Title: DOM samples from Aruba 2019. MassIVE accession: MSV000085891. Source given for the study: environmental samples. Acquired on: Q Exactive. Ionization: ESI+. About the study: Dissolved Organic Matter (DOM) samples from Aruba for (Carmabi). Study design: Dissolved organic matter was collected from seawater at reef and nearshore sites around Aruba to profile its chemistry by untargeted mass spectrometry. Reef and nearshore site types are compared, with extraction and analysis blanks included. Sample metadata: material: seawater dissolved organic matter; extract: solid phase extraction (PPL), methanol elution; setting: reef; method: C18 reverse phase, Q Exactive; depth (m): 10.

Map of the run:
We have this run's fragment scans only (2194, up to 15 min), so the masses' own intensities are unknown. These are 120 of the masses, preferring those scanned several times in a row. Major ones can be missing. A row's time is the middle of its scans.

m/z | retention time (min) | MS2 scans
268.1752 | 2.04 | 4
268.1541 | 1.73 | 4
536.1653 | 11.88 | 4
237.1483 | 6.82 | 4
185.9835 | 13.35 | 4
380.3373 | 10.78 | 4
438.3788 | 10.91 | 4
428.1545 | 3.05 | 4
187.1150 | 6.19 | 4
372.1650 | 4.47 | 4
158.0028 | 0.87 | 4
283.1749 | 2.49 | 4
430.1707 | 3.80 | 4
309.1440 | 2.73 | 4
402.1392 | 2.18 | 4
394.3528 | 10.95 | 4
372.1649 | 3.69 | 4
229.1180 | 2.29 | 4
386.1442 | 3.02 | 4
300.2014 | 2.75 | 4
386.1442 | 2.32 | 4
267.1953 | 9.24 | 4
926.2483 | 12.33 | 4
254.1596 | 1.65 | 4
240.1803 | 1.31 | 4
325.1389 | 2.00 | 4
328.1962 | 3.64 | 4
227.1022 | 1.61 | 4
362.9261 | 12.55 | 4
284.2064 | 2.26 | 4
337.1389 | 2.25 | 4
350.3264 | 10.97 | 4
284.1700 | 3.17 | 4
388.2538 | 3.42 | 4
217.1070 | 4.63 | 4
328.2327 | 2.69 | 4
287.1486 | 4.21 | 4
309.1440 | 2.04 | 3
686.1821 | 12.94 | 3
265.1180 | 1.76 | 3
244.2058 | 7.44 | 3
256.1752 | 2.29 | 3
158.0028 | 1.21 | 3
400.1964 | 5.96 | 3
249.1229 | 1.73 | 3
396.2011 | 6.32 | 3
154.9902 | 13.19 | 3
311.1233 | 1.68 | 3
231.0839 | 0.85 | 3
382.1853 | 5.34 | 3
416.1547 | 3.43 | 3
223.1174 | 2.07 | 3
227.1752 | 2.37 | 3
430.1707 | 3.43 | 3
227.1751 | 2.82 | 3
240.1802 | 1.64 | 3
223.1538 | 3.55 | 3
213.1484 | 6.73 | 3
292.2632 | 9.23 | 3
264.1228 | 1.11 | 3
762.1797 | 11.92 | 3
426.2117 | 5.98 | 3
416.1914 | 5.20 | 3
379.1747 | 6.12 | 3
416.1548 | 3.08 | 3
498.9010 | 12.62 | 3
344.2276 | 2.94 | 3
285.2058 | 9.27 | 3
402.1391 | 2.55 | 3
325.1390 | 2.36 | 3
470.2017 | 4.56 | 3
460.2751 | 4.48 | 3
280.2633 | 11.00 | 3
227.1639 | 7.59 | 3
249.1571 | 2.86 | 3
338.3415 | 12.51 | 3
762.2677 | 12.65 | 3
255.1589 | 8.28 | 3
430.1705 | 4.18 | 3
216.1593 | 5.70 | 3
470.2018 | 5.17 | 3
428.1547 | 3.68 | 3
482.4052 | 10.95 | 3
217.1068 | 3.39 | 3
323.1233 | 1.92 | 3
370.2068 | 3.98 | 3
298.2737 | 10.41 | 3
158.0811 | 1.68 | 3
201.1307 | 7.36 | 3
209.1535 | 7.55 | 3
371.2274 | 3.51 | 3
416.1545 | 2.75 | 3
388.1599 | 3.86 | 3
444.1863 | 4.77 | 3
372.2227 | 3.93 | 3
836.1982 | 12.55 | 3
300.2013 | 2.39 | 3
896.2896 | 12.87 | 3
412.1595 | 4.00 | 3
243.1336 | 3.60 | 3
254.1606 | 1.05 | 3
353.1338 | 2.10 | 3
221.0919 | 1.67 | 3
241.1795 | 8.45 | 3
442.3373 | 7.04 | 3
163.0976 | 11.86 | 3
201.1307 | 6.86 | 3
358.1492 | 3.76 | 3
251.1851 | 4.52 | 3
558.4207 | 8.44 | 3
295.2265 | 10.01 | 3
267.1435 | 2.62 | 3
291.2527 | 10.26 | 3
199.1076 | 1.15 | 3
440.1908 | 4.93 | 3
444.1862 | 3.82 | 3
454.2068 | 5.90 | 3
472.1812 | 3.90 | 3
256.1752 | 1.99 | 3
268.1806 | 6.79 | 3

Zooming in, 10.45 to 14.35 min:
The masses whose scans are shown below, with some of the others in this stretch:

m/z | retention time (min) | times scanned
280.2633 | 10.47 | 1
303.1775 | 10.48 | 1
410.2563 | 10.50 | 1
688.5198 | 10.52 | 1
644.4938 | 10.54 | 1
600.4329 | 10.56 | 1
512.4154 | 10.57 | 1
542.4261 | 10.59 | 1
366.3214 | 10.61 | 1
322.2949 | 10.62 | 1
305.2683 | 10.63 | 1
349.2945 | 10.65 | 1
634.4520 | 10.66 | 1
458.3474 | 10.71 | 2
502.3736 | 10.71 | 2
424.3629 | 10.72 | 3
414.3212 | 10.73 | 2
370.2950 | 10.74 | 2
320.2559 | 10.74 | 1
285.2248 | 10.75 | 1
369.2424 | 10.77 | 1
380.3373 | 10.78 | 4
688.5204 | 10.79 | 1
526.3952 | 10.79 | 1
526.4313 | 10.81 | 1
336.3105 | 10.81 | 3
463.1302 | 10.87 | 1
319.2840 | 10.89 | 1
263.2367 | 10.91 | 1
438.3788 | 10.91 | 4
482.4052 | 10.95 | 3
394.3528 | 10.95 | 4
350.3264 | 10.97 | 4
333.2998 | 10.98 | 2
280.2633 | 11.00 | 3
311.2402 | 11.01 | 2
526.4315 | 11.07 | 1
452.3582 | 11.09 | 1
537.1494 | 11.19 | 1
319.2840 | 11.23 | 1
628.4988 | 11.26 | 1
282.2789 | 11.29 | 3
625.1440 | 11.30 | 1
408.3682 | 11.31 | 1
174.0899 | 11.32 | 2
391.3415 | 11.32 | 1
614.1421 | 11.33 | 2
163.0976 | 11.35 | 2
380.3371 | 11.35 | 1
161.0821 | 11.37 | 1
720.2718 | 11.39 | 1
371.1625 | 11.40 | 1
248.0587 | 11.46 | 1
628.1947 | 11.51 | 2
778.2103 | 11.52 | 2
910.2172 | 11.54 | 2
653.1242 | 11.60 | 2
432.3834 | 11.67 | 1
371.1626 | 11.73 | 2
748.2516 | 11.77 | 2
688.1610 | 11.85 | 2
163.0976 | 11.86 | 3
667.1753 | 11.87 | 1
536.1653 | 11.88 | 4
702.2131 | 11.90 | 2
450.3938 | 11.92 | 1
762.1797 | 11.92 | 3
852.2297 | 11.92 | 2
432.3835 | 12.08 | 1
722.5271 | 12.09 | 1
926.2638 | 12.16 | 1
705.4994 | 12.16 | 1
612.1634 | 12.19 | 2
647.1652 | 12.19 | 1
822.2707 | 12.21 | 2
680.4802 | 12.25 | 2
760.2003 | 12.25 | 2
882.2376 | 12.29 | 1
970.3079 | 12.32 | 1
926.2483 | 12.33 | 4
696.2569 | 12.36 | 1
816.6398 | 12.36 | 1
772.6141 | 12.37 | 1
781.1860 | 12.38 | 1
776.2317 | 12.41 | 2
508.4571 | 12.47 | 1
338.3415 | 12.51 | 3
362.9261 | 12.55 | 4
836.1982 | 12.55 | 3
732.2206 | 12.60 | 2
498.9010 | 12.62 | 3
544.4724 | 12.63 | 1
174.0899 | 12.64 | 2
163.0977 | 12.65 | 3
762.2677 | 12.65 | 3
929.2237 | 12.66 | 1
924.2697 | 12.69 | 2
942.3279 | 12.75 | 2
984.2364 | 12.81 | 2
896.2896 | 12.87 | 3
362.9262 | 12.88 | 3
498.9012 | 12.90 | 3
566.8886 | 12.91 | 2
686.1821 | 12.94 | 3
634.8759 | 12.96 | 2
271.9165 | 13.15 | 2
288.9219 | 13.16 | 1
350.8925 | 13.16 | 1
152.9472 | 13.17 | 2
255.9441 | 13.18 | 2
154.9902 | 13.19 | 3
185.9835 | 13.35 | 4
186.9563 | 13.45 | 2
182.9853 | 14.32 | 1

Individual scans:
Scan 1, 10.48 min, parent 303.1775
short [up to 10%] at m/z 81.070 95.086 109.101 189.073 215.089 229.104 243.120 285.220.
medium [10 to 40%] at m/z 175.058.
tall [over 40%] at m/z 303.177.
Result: Tentative composition C11H23N6O4+. This spectrum alone may not be enough to confirm it.
Peaks:
- 81.070: C6H9+
- 95.086: C7H11+
- 215.089: C6H11N6O3+ loss of C5H12O
- 229.104: C7H13N6O3+ loss of C4H10O
- 243.120: C8H15N6O3+ loss of C3H8O
- 303.177: precursor

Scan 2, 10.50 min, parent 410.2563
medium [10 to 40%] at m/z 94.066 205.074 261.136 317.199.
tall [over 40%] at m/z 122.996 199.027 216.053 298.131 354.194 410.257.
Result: Tentative composition C21H37N3O3P+.
Peaks:
- 94.066: C6H8N+
- 199.027: C7H8N2O3P+
- 205.074: C7H14N2O3P+
- 216.053: C7H11N3O3P+ loss of C14H26
- 261.136: C11H22N2O3P+ loss of C10H15N
- 298.131: C13H21N3O3P+ loss of C8H16
- 317.199: C15H30N2O3P+ loss of C6H7N
- 354.194: C17H29N3O3P+ loss of C4H8
- 410.257: precursor

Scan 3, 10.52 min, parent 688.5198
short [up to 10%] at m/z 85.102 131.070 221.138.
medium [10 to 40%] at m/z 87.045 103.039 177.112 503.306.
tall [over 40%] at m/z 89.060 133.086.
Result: Level 3: related to the [M+NH4]+ ion of Polidocanol, CCCCCCCCCCCCOCCOCCOCCOCCOCCOCCOCCOCCOCCO, with +C4H8O2 (+88.0524 Da). That gives C34H70O12 ([M+NH4]+). Treat the relationship as a lead only.
Peaks:
- 85.102: C6H13+
- 87.045: C4H7O2+
- 89.060: C4H9O2+
- 131.070: C6H11O3+
- 133.086: C6H13O3+
- 177.112: C8H17O4+
- 221.138: C10H21O5+
- 503.306: C22H47O12+ loss of C12H27N

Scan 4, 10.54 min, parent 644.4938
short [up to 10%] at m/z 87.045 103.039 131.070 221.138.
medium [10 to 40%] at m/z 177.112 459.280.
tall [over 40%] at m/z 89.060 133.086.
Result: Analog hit: Polidocanol | CCCCCCCCCCCCOCCOCCOCCOCCOCCOCCOCCOCCOCCO | [M+NH4]+ | delta +44.0262 | +C2H4O. That gives C32H66O11 ([M+NH4]+). The link is tentative.
Peaks:
- 87.045: C4H7O2+
- 89.060: C4H9O2+
- 131.070: C6H11O3+
- 133.086: C6H13O3+
- 177.112: C8H17O4+
- 221.138: C10H21O5+
- 459.280: C20H43O11+ loss of C12H27N

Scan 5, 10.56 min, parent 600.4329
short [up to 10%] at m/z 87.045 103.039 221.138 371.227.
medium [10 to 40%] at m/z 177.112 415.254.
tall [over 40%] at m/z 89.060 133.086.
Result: Ion C29H62NO11+, likely [M+NH4]+ of C29H58O11; structure open.
Chance of each structure for C29H58O11 [M+NH4]+:
- CCCCCCCCCCCOCCOCCOCCOCCOCCOCCOCCOCCOCC(=O)O (in silico): 0.15
- CCCCCCCCCCC(=O)OCCOCCOCCOCCOCCOCCOCCOCCOCCO (in silico): 0.04
- other: 0.81
Peaks:
- 87.045: C4H7O2+
- 89.060: C4H9O2+
- 133.086: C6H13O3+
- 177.112: C8H17O4+
- 221.138: C10H21O5+
- 415.254: C18H39O10+ loss of C11H23NO

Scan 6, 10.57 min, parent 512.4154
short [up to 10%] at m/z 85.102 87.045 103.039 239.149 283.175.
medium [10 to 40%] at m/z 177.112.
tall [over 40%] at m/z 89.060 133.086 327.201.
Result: Ion C26H58NO8+, likely [M+NH4]+ of C26H54O8; structure open.
Peaks:
- 89.060: C4H9O2+
- 133.086: C6H13O3+
- 177.112: C8H17O4+
- 327.201: C14H31O8+ loss of C12H27N

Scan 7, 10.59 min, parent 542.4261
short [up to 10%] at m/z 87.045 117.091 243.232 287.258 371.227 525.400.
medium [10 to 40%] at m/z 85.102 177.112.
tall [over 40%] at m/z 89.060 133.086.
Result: Level 3: related to the [M+NH4]+ ion of Polidocanol, CCCCCCCCCCCCOCCOCCOCCOCCOCCOCCOCCOCCOCCO, with -C3H6O (-58.0419 Da). Formula C27H56O9, [M+NH4]+. Treat the relationship as a lead only.
Peaks:
- 85.102: C6H13+
- 87.045: C4H7O2+
- 89.060: C4H9O2+
- 117.091: C6H13O2+
- 133.086: C6H13O3+
- 177.112: C8H17O4+
- 243.232: C15H31O2+
- 371.227: C16H35O9+ loss of C11H25N
- 525.400: C27H57O9+ loss of NH3

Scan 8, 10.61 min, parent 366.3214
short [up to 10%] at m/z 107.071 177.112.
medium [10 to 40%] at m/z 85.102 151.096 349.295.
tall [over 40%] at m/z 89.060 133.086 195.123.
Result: Ion C19H44NO5+, likely [M+NH4]+ of C19H40O5; structure open. Likely class: Organooxygen compounds.
Chance of each structure for C19H40O5 [M+NH4]+:
- 2-[2-[2-(2-undecoxyethoxy)ethoxy]ethoxy]ethanol, CCCCCCCCCCCOCCOCCOCCOCCO: 0.49
- other: 0.51
Peaks:
- 85.102: C6H13+
- 107.071: C4H11O3+
- 151.096: C6H15O4+
- 195.123: C8H19O5+ loss of C11H25N
- 349.295: C19H41O5+ loss of NH3

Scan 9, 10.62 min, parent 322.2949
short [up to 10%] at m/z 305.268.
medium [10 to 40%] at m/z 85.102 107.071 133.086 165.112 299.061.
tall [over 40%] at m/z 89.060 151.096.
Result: [M+NH4]+ of C17H36O4; a weak lead is 2-[2-(2-undecoxyethoxy)ethoxy]ethanol, CCCCCCCCCCCOCCOCCOCCO or something close to it.
Peaks:
- 85.102: C6H13+
- 107.071: C4H11O3+
- 151.096: C6H15O4+ loss of C11H25N
- 165.112: C7H17O4+ loss of C10H23N
- 305.268: C17H37O4+ loss of NH3

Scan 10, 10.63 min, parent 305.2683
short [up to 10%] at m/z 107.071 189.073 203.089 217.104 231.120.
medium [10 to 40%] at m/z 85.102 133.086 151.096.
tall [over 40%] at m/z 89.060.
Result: Appears at about the same time as scan 9, and the two masses fit one molecule, C17H36O4, as [M+NH4]+ there and [M+H]+ here. The ion is then C17H37O4+.
Chance of each structure for C17H36O4 [M+H]+:
- 2-[2-(2-undecoxyethoxy)ethoxy]ethanol, CCCCCCCCCCCOCCOCCOCCO: 0.27
- other: 0.73
Peaks:
- 85.102: C6H13+
- 107.071: C4H11O3+ loss of C13H26O
- 151.096: C6H15O4+ loss of C11H22

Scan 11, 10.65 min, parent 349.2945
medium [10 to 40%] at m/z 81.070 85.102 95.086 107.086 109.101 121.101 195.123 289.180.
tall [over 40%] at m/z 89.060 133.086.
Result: Elutes with scan 8, and together they fit one molecule, C19H40O5, as [M+NH4]+ there and [M+H]+ here. [M+H]+ of C19H40O5; a weak lead is 2-[2-[2-(2-undecoxyethoxy)ethoxy]ethoxy]ethanol, CCCCCCCCCCCOCCOCCOCCOCCO or something close to it.
Peaks:
- 81.070: C6H9+
- 85.102: C6H13+
- 95.086: C7H11+
- 107.086: C8H11+
- 109.101: C8H13+
- 121.101: C9H13+
- 195.123: C8H19O5+ loss of C11H22

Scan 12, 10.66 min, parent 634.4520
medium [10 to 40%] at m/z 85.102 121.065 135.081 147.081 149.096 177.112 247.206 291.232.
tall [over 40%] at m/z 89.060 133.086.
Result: Putatively Nonoxynol-9 (C33H60O10, [M+NH4]+): C(O)COCCOCCOCCOCCOCCOCCOCCOCCOc1ccc(CCCCCCCCC)cc1.
Peaks:
- 85.102: C6H13+ (*CCCCCC)
- 89.060: C4H9O2+ (*CCOCCO)
- 121.065: C8H9O+
- 133.086: C6H13O3+ (*CCOCCOCCO)
- 135.081: C9H11O+
- 147.081: C10H11O+
- 149.096: C10H13O+
- 177.112: C8H17O4+ (*CCOCCOCCOCCO)
- 247.206: C17H27O+ (*CCOc1ccc(CCCCCCCCC)cc1)
- 291.232: C19H31O2+ (*CCOCCOc1ccc(CCCCCCCCC)cc1)

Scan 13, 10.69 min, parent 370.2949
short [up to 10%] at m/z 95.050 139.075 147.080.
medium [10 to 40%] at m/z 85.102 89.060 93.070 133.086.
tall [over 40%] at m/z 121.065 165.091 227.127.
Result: Ion C21H40NO4+, likely [M+NH4]+ of C21H36O4; structure open.
Chance of each structure for C21H36O4 [M+NH4]+:
- CCCCCCC(C)(C)c1ccc(OCCOCCOCCO)cc1: 0.29
- other: 0.71
Peaks:
- 85.102: C6H13+
- 93.070: C7H9+
- 95.050: C6H7O+
- 121.065: C8H9O+
- 139.075: C8H11O2+
- 147.080: C10H11O+
- 165.091: C10H13O2+
- 227.127: C12H19O4+ loss of C9H21N

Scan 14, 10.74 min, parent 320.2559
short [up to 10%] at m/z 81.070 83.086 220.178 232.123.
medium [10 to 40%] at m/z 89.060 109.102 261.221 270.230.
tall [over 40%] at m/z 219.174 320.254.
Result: The ion is C18H35NNaO2+. Another ion of the same compound would help confirm this.
Peaks:
- 81.070: C6H9+
- 83.086: C6H11+
- 109.102: C8H13+
- 219.174: C15H23O+
- 261.221: C18H29O+
- 320.254: precursor

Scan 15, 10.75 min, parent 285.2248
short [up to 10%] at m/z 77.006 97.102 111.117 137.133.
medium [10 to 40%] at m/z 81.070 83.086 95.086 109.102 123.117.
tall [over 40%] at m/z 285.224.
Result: Ion C17H33OS+, likely [M+H]+ of C17H32OS; structure open.
Peaks:
- 77.006: C2H5OS+
- 81.070: C6H9+
- 83.086: C6H11+
- 95.086: C7H11+ loss of C10H22OS
- 97.102: C7H13+ loss of C10H20OS
- 109.102: C8H13+ loss of C9H20OS
- 111.117: C8H15+ loss of C9H18OS
- 123.117: C9H15+ loss of C8H18OS
- 137.133: C10H17+ loss of C7H16OS
- 285.224: precursor

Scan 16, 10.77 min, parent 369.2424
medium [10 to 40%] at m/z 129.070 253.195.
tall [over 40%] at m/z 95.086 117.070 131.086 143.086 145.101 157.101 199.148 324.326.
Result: The ion is C24H33O3+.
Peaks:
- 95.086: C7H11+
- 117.070: C9H9+
- 129.070: C10H9+
- 131.086: C10H11+
- 143.086: C11H11+
- 145.101: C11H13+
- 157.101: C12H13+
- 199.148: C15H19+ loss of C9H14O3
- 253.195: C19H25+ loss of C5H8O3

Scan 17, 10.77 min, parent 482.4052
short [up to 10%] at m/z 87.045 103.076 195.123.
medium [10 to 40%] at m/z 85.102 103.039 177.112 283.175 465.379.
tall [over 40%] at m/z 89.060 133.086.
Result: Ion C25H56NO7+, likely [M+NH4]+ of C25H52O7; structure open.
Peaks:
- 85.102: C6H13+
- 87.045: C4H7O2+
- 103.039: C4H7O3+
- 103.076: C5H11O2+
- 283.175: C12H27O7+ loss of C13H29N
- 465.379: C25H53O7+ loss of NH3

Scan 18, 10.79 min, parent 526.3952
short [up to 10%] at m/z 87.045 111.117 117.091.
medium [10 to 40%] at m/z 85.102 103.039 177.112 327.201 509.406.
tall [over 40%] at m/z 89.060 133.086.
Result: Ion C26H56NO9+, likely [M+NH4]+ of C26H52O9; structure open.
Chance of each structure for C26H52O9 [M+NH4]+:
- CCCCCCCCCCCCOCCOCCOCCOCCOCCOCCOCC(=O)O: 0.18
- other: 0.82
Peaks:
- 85.102: C6H13+
- 87.045: C4H7O2+
- 89.060: C4H9O2+
- 103.039: C4H7O3+
- 111.117: C8H15+
- 117.091: C6H13O2+
- 133.086: C6H13O3+
- 177.112: C8H17O4+
- 327.201: C14H31O8+ loss of C12H25NO

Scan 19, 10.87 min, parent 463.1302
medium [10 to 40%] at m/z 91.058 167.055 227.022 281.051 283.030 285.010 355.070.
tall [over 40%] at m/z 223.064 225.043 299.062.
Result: Level 2: C23H25F3N2O5S | [M+H-2H2O]+ | C1(C)CN(c2ccc(OC(F)(F)F)cc2)CC(C)N1S(=O)(=O)c1cccc2c1CC(C(=O)O)C2.
Peaks:
- 91.058: C4H11S+
- 281.051: C16H11NO2S+•
- 283.030: C15H9NO3S+•
- 299.062: C16H13NO3S+•
- 355.070: C19H10F3N2O2+

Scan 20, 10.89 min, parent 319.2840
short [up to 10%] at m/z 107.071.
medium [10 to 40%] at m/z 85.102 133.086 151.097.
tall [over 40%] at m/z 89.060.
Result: C18H38O4, seen as [M+H]+. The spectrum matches Triethylene Glycol Monododecyl Ether, CCCCCCCCCCCCOCCOCCOCCO (MSI level 2). The spectrum does not place double bonds or branches.
Peaks:
- 85.102: C6H13+
- 107.071: C4H11O3+
- 151.097: C6H15O4+ loss of C12H24

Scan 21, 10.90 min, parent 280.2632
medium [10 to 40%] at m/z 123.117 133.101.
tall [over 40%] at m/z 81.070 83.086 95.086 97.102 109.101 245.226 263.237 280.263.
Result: The ion is C18H34NO+.
Peaks:
- 81.070: C6H9+ loss of C12H25NO
- 83.086: C6H11+ loss of C12H23NO
- 95.086: C7H11+ loss of C11H23NO
- 97.102: C7H13+ loss of C11H21NO
- 109.101: C8H13+ loss of C10H21NO
- 123.117: C9H15+ loss of C9H19NO
- 133.101: C10H13+
- 245.226: C18H29+ loss of H2O + NH3
- 263.237: C18H31O+ loss of NH3
- 280.263: precursor

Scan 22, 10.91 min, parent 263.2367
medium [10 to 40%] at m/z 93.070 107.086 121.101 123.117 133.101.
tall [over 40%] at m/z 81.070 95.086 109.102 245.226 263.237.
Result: The ion is C18H31O+.
Peaks:
- 81.070: C6H9+ loss of C12H22O
- 93.070: C7H9+ loss of C11H22O
- 95.086: C7H11+ loss of C11H20O
- 107.086: C8H11+ loss of C10H20O
- 109.102: C8H13+ loss of C10H18O
- 121.101: C9H13+ loss of C9H18O
- 123.117: C9H15+ loss of C9H16O
- 133.101: C10H13+ loss of C8H18O
- 245.226: C18H29+ loss of H2O
- 263.237: precursor

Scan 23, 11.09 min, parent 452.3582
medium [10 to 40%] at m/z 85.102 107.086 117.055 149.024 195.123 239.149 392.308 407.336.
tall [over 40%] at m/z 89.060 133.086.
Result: Ion C23H50NO7+, likely [M+NH4]+ of C23H46O7; structure open.
Peaks:
- 85.102: C6H13+
- 89.060: C4H9O2+
- 107.086: C8H11+
- 117.055: C5H9O3+
- 133.086: C6H13O3+
- 195.123: C8H19O5+
- 239.149: C10H23O6+

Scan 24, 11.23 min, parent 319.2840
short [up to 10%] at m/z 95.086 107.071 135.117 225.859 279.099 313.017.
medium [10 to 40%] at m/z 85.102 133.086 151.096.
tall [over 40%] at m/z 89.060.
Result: [M+H]+ of C18H38O4; probably Triethylene Glycol Monododecyl Ether, CCCCCCCCCCCCOCCOCCOCCO or a near isomer. Likely class: Organooxygen compounds.
Peaks:
- 85.102: C6H13+
- 95.086: C7H11+
- 107.071: C4H11O3+
- 135.117: C10H15+
- 151.096: C6H15O4+ loss of C12H24

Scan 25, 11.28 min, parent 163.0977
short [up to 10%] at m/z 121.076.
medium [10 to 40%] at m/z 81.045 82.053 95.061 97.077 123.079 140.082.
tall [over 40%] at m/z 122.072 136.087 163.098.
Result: The ion is C8H11N4+.
Peaks:
- 81.045: C4H5N2+ loss of C4H6N2
- 95.061: C5H7N2+ loss of C3H4N2
- 97.077: C5H9N2+ loss of C3H2N2
- 121.076: C7H9N2+ loss of CH2N2
- 122.072: C6H8N3+ loss of C2H3N
- 123.079: C6H9N3+•
- 136.087: C7H10N3+ loss of HCN
- 163.098: precursor

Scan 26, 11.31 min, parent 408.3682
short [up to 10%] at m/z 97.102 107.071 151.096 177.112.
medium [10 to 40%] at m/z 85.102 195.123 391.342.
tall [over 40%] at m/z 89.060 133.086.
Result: [M+NH4]+ of C22H46O5; a weak lead is 2-[2-[2-(2-tetradecoxyethoxy)ethoxy]ethoxy]ethanol, CCCCCCCCCCCCCCOCCOCCOCCOCCO or something close to it.
Peaks:
- 85.102: C6H13+
- 97.102: C7H13+
- 107.071: C4H11O3+
- 151.096: C6H15O4+
- 195.123: C8H19O5+
- 391.342: C22H47O5+ loss of NH3

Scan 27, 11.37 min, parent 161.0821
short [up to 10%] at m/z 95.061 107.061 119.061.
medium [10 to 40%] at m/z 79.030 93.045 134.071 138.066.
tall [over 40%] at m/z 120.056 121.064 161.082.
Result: The ion is C8H9N4+.
Peaks:
- 79.030: C4H3N2+ loss of C4H6N2
- 93.045: C5H5N2+ loss of C3H4N2
- 95.061: C5H7N2+ loss of C3H2N2
- 107.061: C6H7N2+ loss of C2H2N2
- 119.061: C7H7N2+ loss of CH2N2
- 120.056: C6H6N3+ loss of C2H3N
- 121.064: C6H7N3+•
- 134.071: C7H8N3+ loss of HCN
- 161.082: precursor

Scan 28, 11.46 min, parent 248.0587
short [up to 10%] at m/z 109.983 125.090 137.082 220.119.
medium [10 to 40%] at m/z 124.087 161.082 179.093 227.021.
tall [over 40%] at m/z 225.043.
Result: Likely siloxane background ion. This scan alone may not settle the call.

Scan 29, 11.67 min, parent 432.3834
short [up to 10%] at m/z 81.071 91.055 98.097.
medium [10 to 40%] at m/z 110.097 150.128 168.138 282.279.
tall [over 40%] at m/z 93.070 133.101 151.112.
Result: Ion C28H50NO2+, likely [M+H]+ of C28H49NO2; structure open.
Peaks:
- 81.071: C6H9+
- 91.055: C7H7+
- 93.070: C7H9+
- 98.097: C6H12N+
- 110.097: C7H12N+
- 133.101: C10H13+
- 150.128: C10H16N+
- 151.112: C10H15O+
- 168.138: C10H18NO+
- 282.279: C18H36NO+ loss of C10H14O

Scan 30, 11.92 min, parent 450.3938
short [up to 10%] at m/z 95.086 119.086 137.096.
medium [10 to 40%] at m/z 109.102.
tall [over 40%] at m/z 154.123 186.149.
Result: The ion is C28H52NO3+.
Peaks:
- 109.102: C8H13+
- 154.123: C9H16NO+
- 186.149: C10H20NO2+

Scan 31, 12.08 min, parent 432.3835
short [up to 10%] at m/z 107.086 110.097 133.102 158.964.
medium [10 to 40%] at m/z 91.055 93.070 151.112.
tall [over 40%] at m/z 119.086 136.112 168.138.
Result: Ion C28H50NO2+, likely [M+H]+ of C28H49NO2; structure open.
Peaks:
- 91.055: C7H7+
- 93.070: C7H9+
- 107.086: C8H11+
- 110.097: C7H12N+
- 119.086: C9H11+
- 133.102: C10H13+
- 136.112: C9H14N+
- 151.112: C10H15O+
- 168.138: C10H18NO+

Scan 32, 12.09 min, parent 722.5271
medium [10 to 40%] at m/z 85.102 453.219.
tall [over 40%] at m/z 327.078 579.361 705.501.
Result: Tentative composition C45H73NO4P+.
Chance of each structure for C45H69O4P [M+NH4]+:
- tris(4-nonylphenyl) phosphate, CCCCCCCCCc1ccc(OP(=O)(Oc2ccc(CCCCCCCCC)cc2)Oc2ccc(CCCCCCCCC)cc2)cc1: 0.20
- tris(2-nonylphenyl) phosphate, CCCCCCCCCc1ccccc1OP(=O)(Oc1ccccc1CCCCCCCCC)Oc1ccccc1CCCCCCCCC: 0.05
- (3-nonylphenyl) bis(4-nonylphenyl) phosphate, CCCCCCCCCc1ccc(OP(=O)(Oc2ccc(CCCCCCCCC)cc2)Oc2cccc(CCCCCCCCC)c2)cc1: 0.03
- CC(C)CCCCCCc1ccc(OP(=O)(Oc2ccc(CCCCCCC(C)C)cc2)Oc2ccc(CCCCCCC(C)C)cc2)cc1 (in silico): 0.03
- other: 0.69
Peaks:
- 85.102: C6H13+
- 327.078: C18H16O4P+
- 453.219: C27H34O4P+
- 579.361: C36H52O4P+ loss of C9H21N
- 705.501: C45H70O4P+ loss of NH3

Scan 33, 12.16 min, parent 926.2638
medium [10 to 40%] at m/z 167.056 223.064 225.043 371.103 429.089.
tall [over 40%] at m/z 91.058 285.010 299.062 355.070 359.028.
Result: Likely siloxane background ion.

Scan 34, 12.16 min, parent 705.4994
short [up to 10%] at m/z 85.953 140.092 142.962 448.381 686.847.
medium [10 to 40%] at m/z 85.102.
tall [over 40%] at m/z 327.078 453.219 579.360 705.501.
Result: Tentative composition C45H70O4P+.
Chance of each structure for C45H69O4P [M+H]+:
- tris(2-nonylphenyl) phosphate, CCCCCCCCCc1ccccc1OP(=O)(Oc1ccccc1CCCCCCCCC)Oc1ccccc1CCCCCCCCC: 0.09
- tris[2-(7-methyloctyl)phenyl] phosphate, CC(C)CCCCCCc1ccccc1OP(=O)(Oc1ccccc1CCCCCCC(C)C)Oc1ccccc1CCCCCCC(C)C: 0.07
- tris(4-nonylphenyl) phosphate, CCCCCCCCCc1ccc(OP(=O)(Oc2ccc(CCCCCCCCC)cc2)Oc2ccc(CCCCCCCCC)cc2)cc1: 0.07
- CCCCCCC(C)(C)c1ccc(OP(=O)(Oc2ccc(C(C)(C)CCCCCC)cc2)Oc2ccc(C(C)(C)CCCCCC)cc2)cc1 (in silico): 0.04
- other: 0.73
Peaks:
- 85.102: C6H13+
- 327.078: C18H16O4P+
- 453.219: C27H34O4P+
- 579.360: C36H52O4P+ loss of C9H18
- 705.501: precursor

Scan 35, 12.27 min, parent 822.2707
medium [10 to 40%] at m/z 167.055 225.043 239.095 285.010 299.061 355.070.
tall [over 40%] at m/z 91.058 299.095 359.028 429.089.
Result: Likely siloxane background ion.

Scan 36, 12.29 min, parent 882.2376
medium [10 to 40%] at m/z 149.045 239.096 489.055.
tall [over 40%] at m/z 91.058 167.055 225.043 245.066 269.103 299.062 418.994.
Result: Likely siloxane background ion.

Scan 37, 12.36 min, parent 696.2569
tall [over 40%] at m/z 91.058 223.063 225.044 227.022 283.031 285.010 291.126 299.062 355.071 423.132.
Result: Likely siloxane background ion.

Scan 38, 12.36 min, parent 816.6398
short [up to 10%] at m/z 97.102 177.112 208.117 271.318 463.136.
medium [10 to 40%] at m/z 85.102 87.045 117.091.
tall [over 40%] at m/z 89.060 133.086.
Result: Ion C42H90NO13+, likely [M+NH4]+ of C42H86O13; structure open.
Peaks:
- 85.102: C6H13+
- 87.045: C4H7O2+
- 89.060: C4H9O2+
- 97.102: C7H13+
- 117.091: C6H13O2+
- 133.086: C6H13O3+
- 177.112: C8H17O4+
- 208.117: C8H18NO5+

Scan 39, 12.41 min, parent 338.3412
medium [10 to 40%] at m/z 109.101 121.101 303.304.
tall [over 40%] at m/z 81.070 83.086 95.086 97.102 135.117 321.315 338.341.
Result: The ion is C22H44NO+.
Peaks:
- 81.070: C6H9+
- 83.086: C6H11+
- 95.086: C7H11+
- 97.102: C7H13+
- 109.101: C8H13+
- 121.101: C9H13+
- 135.117: C10H15+
- 303.304: C22H39+ loss of H2O + NH3
- 321.315: C22H41O+ loss of NH3
- 338.341: precursor

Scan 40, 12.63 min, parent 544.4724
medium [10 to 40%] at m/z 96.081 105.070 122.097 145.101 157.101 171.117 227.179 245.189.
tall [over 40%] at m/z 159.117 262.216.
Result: Tentative composition C35H62NO3+.
Peaks:
- 96.081: C6H10N+
- 105.070: C8H9+
- 122.097: C8H12N+
- 145.101: C11H13+
- 157.101: C12H13+
- 159.117: C12H15+
- 171.117: C13H15+
- 227.179: C17H23+
- 262.216: C17H28NO+

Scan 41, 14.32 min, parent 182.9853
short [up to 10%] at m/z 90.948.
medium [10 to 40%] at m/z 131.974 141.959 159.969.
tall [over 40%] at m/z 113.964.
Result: Likely inorganic or metal-containing ion.

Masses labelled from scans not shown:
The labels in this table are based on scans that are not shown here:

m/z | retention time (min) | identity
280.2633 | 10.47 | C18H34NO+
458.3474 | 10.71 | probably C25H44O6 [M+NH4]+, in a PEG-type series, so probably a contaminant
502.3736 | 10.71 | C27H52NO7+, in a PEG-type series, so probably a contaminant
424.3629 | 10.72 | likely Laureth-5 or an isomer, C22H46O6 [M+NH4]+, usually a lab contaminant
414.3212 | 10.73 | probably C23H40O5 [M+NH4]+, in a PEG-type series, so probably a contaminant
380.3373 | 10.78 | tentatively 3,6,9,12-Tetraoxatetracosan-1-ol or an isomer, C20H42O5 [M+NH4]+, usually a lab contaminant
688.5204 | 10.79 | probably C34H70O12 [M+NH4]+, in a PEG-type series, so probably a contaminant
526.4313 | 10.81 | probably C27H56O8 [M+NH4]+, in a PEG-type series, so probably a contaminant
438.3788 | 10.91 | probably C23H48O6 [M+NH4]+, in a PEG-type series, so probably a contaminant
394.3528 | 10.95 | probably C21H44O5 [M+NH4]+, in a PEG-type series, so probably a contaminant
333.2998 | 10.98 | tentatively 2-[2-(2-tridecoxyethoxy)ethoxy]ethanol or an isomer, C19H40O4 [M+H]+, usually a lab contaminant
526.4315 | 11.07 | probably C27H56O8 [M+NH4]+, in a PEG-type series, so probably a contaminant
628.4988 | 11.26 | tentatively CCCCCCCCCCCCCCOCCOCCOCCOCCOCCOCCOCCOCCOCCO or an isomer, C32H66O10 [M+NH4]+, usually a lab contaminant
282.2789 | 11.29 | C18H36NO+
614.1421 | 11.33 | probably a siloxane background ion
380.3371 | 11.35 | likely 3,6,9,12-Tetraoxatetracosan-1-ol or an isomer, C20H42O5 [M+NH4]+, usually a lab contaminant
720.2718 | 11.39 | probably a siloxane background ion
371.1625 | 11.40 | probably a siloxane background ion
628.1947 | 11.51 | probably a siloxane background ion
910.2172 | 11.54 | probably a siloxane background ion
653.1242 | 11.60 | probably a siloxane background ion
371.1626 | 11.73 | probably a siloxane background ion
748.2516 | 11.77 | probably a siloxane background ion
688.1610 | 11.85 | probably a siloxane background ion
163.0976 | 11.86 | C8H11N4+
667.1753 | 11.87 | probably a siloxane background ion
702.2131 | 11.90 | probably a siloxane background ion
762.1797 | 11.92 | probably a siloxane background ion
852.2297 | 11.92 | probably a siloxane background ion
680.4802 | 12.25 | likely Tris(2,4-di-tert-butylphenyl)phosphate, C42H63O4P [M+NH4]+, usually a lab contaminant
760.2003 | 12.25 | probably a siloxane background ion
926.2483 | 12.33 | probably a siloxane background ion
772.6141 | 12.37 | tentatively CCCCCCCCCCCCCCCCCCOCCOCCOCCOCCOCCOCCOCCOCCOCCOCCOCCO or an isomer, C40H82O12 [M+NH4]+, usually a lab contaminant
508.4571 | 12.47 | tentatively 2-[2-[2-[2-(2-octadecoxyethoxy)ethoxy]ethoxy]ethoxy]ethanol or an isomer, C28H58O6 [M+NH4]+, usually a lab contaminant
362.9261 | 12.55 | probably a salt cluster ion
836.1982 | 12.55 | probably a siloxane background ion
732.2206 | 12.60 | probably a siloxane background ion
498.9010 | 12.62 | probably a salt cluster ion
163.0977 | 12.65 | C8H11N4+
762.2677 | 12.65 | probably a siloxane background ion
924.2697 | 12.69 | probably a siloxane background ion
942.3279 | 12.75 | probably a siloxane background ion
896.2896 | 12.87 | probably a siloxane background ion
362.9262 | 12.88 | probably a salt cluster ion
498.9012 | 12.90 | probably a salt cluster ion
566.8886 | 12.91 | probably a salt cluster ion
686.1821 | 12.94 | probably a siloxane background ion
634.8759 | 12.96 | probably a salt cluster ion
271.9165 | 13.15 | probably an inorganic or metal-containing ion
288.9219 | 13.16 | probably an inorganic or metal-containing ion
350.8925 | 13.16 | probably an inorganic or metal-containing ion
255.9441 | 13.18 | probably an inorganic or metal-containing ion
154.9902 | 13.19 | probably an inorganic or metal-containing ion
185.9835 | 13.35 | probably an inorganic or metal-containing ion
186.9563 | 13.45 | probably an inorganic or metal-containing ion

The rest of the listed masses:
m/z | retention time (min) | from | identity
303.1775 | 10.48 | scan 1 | tentatively C11H23N6O4+
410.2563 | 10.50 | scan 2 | tentatively C21H37N3O3P+
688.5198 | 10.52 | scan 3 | probably C34H70O12 [M+NH4]+, in a PEG-type series, so probably a contaminant
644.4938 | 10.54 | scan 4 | probably C32H66O11 [M+NH4]+, in a PEG-type series, so probably a contaminant
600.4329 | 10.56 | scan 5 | probably C29H58O11 [M+NH4]+
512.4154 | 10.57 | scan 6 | probably C26H54O8 [M+NH4]+, in a PEG-type series, so probably a contaminant
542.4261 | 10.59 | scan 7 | probably C27H56O9 [M+NH4]+, in a PEG-type series, so probably a contaminant
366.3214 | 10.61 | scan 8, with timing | probably [M+NH4]+ of the molecule that gives 349.2945 (C19H40O5), usually a lab contaminant
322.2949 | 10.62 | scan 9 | tentatively 2-[2-(2-undecoxyethoxy)ethoxy]ethanol or an isomer, C17H36O4 [M+NH4]+, usually a lab contaminant
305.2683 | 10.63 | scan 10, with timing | probably [M+H]+ of the molecule that gives 322.2949 (tentatively 2-[2-(2-undecoxyethoxy)ethoxy]ethanol or an isomer), usually a lab contaminant
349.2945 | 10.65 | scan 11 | tentatively 2-[2-[2-(2-undecoxyethoxy)ethoxy]ethoxy]ethanol or an isomer, C19H40O5 [M+H]+, usually a lab contaminant
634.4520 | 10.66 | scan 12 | putatively Nonoxynol-9, C33H60O10 [M+NH4]+, usually a lab contaminant
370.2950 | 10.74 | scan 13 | probably C21H36O4 [M+NH4]+, in a PEG-type series, so probably a contaminant
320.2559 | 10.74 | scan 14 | probably C18H35NNaO2+
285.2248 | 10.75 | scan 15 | probably C17H32OS [M+H]+
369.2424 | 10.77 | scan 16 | C24H33O3+
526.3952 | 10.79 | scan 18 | probably C26H52O9 [M+NH4]+
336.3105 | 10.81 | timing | probably [M+NH4]+ of the molecule that gives 319.2840 (putatively Triethylene Glycol Monododecyl Ether or an isomer), usually a lab contaminant
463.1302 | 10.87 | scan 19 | putatively CC1CN(c2ccc(OC(F)(F)F)cc2)CC(C)N1S(=O)(=O)c1cccc2c1CC(C(=O)O)C2, C23H25F3N2O5S [M+H-2H2O]+
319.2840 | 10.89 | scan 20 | putatively Triethylene Glycol Monododecyl Ether or an isomer, C18H38O4 [M+H]+, usually a lab contaminant
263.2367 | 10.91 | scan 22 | C18H31O+
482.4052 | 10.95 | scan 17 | probably C25H52O7 [M+NH4]+, in a PEG-type series, so probably a contaminant
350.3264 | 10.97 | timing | probably [M+NH4]+ of the molecule that gives 333.2998 (tentatively 2-[2-(2-tridecoxyethoxy)ethoxy]ethanol or an isomer), usually a lab contaminant
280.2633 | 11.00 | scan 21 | C18H34NO+
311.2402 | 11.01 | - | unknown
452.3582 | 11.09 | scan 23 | probably C23H46O7 [M+NH4]+
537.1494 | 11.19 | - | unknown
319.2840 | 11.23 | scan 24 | likely Triethylene Glycol Monododecyl Ether or an isomer, C18H38O4 [M+H]+, usually a lab contaminant
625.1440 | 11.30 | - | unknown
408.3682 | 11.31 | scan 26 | tentatively 2-[2-[2-(2-tetradecoxyethoxy)ethoxy]ethoxy]ethanol or an isomer, C22H46O5 [M+NH4]+, usually a lab contaminant
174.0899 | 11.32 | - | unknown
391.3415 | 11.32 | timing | probably [M+H]+ of the molecule that gives 408.3682 (C22H46O5), usually a lab contaminant
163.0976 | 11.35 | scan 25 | C8H11N4+
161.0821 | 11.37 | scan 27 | C8H9N4+
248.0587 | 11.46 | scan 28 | probably a siloxane background ion
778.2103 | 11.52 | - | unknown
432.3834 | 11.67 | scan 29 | probably C28H49NO2 [M+H]+
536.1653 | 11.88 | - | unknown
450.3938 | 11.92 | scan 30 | C28H52NO3+
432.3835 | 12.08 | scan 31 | probably C28H49NO2 [M+H]+
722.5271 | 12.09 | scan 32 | tentatively C45H73NO4P+
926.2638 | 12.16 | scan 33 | probably a siloxane background ion
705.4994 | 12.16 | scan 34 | tentatively C45H70O4P+
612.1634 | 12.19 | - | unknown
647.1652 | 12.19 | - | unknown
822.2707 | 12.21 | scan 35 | probably a siloxane background ion
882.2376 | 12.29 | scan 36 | probably a siloxane background ion
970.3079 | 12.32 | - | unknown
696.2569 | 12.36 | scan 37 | probably a siloxane background ion
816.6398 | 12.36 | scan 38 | probably C42H86O13 [M+NH4]+
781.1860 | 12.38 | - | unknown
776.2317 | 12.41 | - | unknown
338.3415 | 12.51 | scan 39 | C22H44NO+
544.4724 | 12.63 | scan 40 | tentatively C35H62NO3+
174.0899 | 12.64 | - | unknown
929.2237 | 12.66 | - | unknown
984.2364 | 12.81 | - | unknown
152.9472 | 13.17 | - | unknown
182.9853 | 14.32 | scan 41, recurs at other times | probably an inorganic or metal-containing ion (perhaps background, or a peak's tail)

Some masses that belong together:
- At 10.62 min, 2 masses probably come from one molecule, tentatively 2-[2-(2-undecoxyethoxy)ethoxy]ethanol or an isomer (C17H36O4), usually a lab contaminant: 322.2949 [M+NH4]+ and 305.2683 [M+H]+.
- At 10.65 min, 2 masses probably come from one molecule, tentatively 2-[2-[2-(2-undecoxyethoxy)ethoxy]ethoxy]ethanol or an isomer (C19H40O5), usually a lab contaminant: 349.2945 [M+H]+ and 366.3214 [M+NH4]+.
- At 10.89 min, 2 masses probably come from one molecule, putatively Triethylene Glycol Monododecyl Ether or an isomer (C18H38O4), usually a lab contaminant: 319.2840 [M+H]+ and 336.3105 [M+NH4]+.
- At 10.98 min, 2 masses probably come from one molecule, tentatively 2-[2-(2-tridecoxyethoxy)ethoxy]ethanol or an isomer (C19H40O4), usually a lab contaminant: 333.2998 [M+H]+ and 350.3264 [M+NH4]+.
- At 11.31 min, 2 masses probably come from one molecule, tentatively 2-[2-[2-(2-tetradecoxyethoxy)ethoxy]ethoxy]ethanol or an isomer (C22H46O5), usually a lab contaminant: 408.3682 [M+NH4]+ and 391.3415 [M+H]+.